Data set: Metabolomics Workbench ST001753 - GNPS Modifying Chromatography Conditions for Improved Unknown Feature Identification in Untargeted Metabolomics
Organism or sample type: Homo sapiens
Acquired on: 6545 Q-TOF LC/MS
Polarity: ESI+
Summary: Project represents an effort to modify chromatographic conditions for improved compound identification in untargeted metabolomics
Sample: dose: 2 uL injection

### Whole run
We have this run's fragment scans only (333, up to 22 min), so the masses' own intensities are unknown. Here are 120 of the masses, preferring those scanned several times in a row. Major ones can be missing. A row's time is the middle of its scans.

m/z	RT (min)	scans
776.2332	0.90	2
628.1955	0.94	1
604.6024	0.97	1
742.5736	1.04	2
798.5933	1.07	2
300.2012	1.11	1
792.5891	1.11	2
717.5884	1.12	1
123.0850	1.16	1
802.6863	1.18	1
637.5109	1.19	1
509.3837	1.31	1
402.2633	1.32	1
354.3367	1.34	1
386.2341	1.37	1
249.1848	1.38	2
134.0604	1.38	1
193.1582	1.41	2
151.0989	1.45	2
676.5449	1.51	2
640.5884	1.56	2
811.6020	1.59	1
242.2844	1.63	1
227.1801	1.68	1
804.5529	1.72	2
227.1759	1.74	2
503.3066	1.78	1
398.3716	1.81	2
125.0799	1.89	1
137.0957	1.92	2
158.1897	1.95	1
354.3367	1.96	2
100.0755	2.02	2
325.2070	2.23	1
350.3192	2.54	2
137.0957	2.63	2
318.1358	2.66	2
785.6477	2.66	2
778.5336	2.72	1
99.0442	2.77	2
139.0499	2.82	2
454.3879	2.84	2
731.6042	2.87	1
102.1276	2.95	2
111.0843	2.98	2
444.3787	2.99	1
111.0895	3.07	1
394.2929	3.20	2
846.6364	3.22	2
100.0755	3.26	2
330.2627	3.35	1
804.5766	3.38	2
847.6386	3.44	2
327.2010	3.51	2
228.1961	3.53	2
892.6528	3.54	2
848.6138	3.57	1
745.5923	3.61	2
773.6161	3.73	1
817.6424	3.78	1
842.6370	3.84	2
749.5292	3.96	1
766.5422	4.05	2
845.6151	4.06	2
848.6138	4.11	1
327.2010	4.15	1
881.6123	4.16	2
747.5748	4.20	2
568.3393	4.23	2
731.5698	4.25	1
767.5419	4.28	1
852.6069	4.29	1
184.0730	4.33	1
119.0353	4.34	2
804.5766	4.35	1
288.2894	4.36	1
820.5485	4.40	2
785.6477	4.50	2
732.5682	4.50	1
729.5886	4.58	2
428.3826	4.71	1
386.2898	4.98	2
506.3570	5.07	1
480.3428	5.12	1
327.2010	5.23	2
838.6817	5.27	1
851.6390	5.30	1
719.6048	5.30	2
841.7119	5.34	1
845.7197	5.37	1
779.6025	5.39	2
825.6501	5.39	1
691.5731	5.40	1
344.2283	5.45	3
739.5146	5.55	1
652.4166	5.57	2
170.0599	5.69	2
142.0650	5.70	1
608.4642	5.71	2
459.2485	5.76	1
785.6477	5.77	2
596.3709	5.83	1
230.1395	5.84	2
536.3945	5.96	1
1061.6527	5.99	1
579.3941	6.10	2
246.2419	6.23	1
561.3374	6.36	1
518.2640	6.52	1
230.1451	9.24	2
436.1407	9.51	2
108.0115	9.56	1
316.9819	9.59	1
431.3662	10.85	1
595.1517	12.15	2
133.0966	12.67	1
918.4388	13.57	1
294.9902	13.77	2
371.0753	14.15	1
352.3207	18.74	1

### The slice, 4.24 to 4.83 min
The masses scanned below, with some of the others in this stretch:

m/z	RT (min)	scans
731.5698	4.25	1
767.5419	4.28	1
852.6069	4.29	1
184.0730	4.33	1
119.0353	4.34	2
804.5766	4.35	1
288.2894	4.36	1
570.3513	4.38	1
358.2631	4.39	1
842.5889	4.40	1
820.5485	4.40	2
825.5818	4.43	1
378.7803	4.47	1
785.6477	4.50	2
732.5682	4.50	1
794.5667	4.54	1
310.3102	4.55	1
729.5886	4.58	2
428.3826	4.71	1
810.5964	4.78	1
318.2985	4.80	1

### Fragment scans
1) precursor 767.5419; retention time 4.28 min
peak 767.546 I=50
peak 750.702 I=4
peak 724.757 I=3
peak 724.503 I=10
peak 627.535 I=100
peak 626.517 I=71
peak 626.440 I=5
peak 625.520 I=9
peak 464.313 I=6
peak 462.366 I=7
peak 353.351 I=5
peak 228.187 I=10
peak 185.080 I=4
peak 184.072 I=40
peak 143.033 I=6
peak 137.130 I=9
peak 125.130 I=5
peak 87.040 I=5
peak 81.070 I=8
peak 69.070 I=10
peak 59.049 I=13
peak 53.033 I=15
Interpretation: Low-mass fragments fit 81.070 C6H9+, 69.070 C5H9+, 59.049 C3H7O+.

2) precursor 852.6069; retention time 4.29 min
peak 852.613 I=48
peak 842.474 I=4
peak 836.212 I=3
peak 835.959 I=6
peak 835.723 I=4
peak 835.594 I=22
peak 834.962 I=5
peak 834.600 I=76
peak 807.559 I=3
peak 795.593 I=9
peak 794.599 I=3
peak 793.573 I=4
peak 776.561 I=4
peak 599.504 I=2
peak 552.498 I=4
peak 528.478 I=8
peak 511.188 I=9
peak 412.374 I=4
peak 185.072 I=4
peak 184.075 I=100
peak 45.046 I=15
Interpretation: Probably PC 40:5;O, C48H86NO9P, as [M+H]+.
Peaks: 528.478 C35H62NO2+; 793.573 C46H82O8P+ loss of C2H5NO; 795.593 C46H84O8P+ loss of C2H3NO; 834.600 C48H85NO8P+ loss of H2O; 852.613 precursor

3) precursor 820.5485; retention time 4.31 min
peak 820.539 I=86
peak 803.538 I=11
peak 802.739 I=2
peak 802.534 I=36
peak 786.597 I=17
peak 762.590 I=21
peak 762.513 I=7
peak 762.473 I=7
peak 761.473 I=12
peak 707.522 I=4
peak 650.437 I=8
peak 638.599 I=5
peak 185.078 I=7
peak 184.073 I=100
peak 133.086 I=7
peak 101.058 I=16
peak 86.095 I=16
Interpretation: Neutral losses: H2O to 802.534, C3H9N to 761.473. Low-mass fragments fit 86.095 C5H12N+.

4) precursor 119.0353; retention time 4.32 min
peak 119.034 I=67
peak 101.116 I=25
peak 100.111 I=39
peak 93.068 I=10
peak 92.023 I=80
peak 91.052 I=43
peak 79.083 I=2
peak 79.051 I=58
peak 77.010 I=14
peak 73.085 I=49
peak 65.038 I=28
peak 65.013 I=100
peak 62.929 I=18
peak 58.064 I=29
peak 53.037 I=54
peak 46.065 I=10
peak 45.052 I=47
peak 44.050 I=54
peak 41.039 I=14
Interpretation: Tentative composition C5H3N4+. Some main peaks are unassigned, so the spectrum may be mixed.

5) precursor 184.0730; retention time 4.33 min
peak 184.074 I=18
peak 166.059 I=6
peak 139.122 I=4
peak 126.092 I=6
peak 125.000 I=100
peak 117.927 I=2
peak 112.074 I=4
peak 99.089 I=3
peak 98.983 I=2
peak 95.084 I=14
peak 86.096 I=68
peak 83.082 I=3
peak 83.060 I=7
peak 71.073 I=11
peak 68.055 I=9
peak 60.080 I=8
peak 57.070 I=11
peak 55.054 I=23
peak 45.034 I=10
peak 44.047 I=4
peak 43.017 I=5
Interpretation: Composition C5H15NO4P+; not identified further.
Peaks: 43.017 C2H3O+; 45.034 C2H5O+ loss of C3H10NO3P; 55.054 C4H7+; 57.070 C4H9+ loss of CH6NO4P; 60.080 C3H10N+ loss of C2H5O4P; 86.096 C5H12N+ loss of H3PO4; 125.000 C2H6O4P+ loss of C3H9N; 184.074 precursor

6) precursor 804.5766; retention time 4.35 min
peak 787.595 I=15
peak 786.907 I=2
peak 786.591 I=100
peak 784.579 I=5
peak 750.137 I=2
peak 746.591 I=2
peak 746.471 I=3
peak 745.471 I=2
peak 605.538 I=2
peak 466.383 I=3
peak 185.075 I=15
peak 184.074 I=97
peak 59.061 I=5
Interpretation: Tentative composition C43H83NO10P+.

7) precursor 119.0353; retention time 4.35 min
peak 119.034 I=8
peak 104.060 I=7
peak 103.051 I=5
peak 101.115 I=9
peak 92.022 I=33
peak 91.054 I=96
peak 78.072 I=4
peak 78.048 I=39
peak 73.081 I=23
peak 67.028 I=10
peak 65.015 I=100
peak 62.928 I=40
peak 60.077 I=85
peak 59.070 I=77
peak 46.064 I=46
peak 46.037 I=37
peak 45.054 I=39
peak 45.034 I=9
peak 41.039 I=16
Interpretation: Tentative composition C5H3N4+. This spectrum alone may not be enough to confirm it. Some main peaks are unassigned, so the spectrum may be mixed.

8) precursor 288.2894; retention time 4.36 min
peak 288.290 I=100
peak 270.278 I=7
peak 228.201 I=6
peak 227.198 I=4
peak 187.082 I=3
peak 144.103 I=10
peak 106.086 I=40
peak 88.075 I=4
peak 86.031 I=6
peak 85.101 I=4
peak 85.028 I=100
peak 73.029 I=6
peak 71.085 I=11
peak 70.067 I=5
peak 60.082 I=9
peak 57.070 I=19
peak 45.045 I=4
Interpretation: Composition C17H38NO2+; not identified further.

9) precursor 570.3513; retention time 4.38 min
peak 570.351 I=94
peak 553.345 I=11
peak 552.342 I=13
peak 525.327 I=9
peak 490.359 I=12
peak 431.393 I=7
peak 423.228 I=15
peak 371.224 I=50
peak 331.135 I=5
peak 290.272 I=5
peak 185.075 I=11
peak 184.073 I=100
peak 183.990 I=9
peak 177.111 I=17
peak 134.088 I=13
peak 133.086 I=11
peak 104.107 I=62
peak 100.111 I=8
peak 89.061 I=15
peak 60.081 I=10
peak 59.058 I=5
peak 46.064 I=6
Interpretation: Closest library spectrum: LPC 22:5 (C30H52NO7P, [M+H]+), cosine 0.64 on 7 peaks; too weak to name it. Neutral losses: H2O to 552.342. Low-mass fragments fit 133.086 C6H13O3+, 104.107 C5H14NO+, 100.111 C6H14N+, 60.081 C3H10N+, 46.064 C2H8N+. Commonly read as 104.107 (choline), though other structures fit.

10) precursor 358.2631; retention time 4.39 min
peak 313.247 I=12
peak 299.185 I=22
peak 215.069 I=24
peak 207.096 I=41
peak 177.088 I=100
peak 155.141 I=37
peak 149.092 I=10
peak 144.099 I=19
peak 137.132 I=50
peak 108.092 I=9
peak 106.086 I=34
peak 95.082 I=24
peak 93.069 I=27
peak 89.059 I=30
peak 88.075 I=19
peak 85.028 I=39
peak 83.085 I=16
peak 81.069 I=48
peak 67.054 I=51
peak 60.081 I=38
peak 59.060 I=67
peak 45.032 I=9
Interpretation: Low-mass fragments fit 149.092 C5H13N2O3+, 137.132 C10H17+, 106.086 C4H12NO2+, 89.059 C4H9O2+, 88.075 C4H10NO+, 85.028 C4H5O2+, 83.085 C6H11+, 67.054 C5H7+, 60.081 C3H10N+, 59.060 C2H7N2+, 45.032 C2H5O+. Commonly read as 89.059 (polyethylene glycol unit), 85.028 (the acylcarnitine marker), though other structures fit.

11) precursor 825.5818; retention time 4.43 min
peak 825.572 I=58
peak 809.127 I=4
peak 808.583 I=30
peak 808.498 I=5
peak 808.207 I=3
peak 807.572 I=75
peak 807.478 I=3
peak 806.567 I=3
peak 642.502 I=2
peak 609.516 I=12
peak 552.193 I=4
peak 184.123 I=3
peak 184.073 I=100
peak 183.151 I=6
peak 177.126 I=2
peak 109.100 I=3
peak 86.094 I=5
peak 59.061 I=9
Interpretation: Neutral losses: H2O to 807.572. Low-mass fragments fit 59.061 C2H7N2+.

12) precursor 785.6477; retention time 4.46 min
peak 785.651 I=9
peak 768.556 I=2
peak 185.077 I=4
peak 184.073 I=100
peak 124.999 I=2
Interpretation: [M+H]+ of SM 40:2;O2, C45H89N2O6P.
Peaks: 184.073 C5H15NO4P+; 785.651 precursor

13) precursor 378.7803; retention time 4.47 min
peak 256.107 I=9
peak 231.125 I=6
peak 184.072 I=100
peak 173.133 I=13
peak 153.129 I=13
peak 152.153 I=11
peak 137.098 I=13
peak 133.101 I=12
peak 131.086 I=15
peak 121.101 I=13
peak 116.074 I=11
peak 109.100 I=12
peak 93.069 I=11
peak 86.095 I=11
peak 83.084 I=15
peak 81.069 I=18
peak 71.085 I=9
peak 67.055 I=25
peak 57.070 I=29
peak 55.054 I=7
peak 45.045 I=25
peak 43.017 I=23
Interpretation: Low-mass fragments fit 173.133 C13H17+, 133.101 C10H13+, 131.086 C10H11+, 121.101 C9H13+, 71.085 C5H11+, 67.055 C5H7+, 57.070 C4H9+, 55.054 C4H7+, 43.017 C2H3O+.

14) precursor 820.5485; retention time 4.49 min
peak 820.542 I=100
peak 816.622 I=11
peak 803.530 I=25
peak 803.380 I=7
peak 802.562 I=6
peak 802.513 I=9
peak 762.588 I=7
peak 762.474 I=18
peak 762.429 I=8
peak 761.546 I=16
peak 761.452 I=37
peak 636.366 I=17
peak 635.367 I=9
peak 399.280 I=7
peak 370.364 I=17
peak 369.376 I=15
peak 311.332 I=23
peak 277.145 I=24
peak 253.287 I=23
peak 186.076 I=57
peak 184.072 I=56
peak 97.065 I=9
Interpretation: Probably PC 38:7;O, C46H78NO9P, as [M+H]+.
Peaks: 97.065 C6H9O+; 184.072 C5H15NO4P+; 186.076 C8H12NO4+; 253.287 C18H37+; 311.332 C21H43O+; 635.367 C35H56O8P+ loss of C11H23NO; 636.366 C34H55NO8P+ loss of C12H24O; 761.546 C45H78O7P+ loss of CHNO2; 762.474 C42H69NO9P+ loss of C4H10; 802.513 C46H75O9P+•; 820.542 precursor

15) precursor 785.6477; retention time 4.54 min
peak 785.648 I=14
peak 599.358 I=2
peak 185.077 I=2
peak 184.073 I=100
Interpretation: Probably SM 40:2;O2, C45H89N2O6P, as [M+H]+.
Peaks: 184.073 C5H15NO4P+; 785.648 precursor

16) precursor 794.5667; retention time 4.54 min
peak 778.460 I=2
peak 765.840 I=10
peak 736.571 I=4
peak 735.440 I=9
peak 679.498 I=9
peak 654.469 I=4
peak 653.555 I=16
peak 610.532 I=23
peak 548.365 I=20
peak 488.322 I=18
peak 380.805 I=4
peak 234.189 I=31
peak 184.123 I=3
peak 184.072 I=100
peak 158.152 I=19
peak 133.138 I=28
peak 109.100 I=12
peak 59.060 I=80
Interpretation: Tentative composition C45H81NO8P+.

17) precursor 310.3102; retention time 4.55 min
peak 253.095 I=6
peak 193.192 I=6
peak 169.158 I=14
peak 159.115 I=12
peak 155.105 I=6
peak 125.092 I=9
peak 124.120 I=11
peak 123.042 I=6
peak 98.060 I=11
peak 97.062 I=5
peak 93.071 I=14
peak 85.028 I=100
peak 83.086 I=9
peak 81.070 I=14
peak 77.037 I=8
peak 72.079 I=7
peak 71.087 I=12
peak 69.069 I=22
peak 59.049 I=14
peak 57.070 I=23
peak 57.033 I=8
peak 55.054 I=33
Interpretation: Tentative composition C20H40NO+.

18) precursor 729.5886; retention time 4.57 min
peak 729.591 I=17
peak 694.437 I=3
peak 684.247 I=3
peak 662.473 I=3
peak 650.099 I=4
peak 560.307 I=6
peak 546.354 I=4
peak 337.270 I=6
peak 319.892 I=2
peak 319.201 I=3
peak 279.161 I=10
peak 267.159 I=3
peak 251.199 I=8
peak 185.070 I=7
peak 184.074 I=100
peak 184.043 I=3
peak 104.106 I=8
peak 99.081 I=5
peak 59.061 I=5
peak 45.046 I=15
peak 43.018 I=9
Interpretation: Lipid: SM 36:2;O2 (C41H81N2O6P, [M+H]+).
Peaks: 43.018 C2H3O+; 59.061 C2H7N2+; 99.081 C6H11O+; 104.106 C5H14NO+; 185.070 C11H9N2O+; 251.199 C16H27O2+; 729.591 precursor

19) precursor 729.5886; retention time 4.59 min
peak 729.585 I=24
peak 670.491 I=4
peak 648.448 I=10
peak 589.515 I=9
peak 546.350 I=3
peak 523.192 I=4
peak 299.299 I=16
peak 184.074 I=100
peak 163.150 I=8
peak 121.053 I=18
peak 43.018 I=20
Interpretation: SM 36:2;O2, C41H81N2O6P, [M+H]+; sphingomyelin by its class-specific fragments. Only the total of carbons and double bonds is known.
Peaks: 43.018 C2H3O+; 184.074 C5H15NO4P+; 729.585 precursor

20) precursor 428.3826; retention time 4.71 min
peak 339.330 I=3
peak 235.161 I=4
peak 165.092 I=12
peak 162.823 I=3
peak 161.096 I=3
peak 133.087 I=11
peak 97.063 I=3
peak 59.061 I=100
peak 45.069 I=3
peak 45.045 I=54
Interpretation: Candidate ion formulas, none certain: C24H50N3O3+ 0.11. Low-mass fragments fit 59.061 C2H7N2+.

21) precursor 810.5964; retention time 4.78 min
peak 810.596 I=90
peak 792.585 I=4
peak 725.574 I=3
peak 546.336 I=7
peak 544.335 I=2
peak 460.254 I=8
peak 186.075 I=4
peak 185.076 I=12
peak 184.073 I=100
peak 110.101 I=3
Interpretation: PC 38:4, C46H84NO8P, [M+H]+; phosphatidylcholine by its class-specific fragments.
Peaks: 184.073 C5H15NO4P+; 810.596 precursor

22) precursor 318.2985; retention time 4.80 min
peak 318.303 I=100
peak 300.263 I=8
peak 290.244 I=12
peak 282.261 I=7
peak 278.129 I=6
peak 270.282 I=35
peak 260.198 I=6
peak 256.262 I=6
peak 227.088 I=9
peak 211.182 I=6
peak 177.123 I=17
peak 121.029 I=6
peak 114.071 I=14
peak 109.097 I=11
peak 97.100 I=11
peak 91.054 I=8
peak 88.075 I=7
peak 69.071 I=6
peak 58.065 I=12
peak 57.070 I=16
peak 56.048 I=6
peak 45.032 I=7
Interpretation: Low-mass fragments fit 97.100 C7H13+, 91.054 C7H7+, 88.075 C4H10NO+, 58.065 C3H8N+, 57.070 C4H9+, 56.048 C3H6N+. Commonly read as 91.054 (benzyl or tropylium), though other structures fit.

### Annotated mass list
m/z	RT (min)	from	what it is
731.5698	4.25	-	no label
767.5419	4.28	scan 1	no label
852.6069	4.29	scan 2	likely PC 40:5;O, C48H86NO9P [M+H]+
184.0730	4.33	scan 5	C5H15NO4P+
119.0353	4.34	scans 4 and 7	tentatively C5H3N4+ (the spectrum may be mixed)
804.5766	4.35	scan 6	tentatively C43H83NO10P+
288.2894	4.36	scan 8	probably C17H38NO2+
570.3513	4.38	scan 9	no label
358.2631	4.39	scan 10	no label
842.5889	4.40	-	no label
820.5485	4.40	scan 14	likely PC 38:7;O, C46H78NO9P [M+H]+
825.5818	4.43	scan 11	no label
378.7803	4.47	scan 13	no label
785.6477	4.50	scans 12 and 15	SM 40:2;O2, C45H89N2O6P [M+H]+
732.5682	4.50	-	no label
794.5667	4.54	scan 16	tentatively C45H81NO8P+
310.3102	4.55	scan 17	tentatively C20H40NO+
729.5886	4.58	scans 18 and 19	SM 36:2;O2, C41H81N2O6P [M+H]+
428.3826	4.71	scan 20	no label
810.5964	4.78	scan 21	PC 38:4, C46H84NO8P [M+H]+
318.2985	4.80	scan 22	no label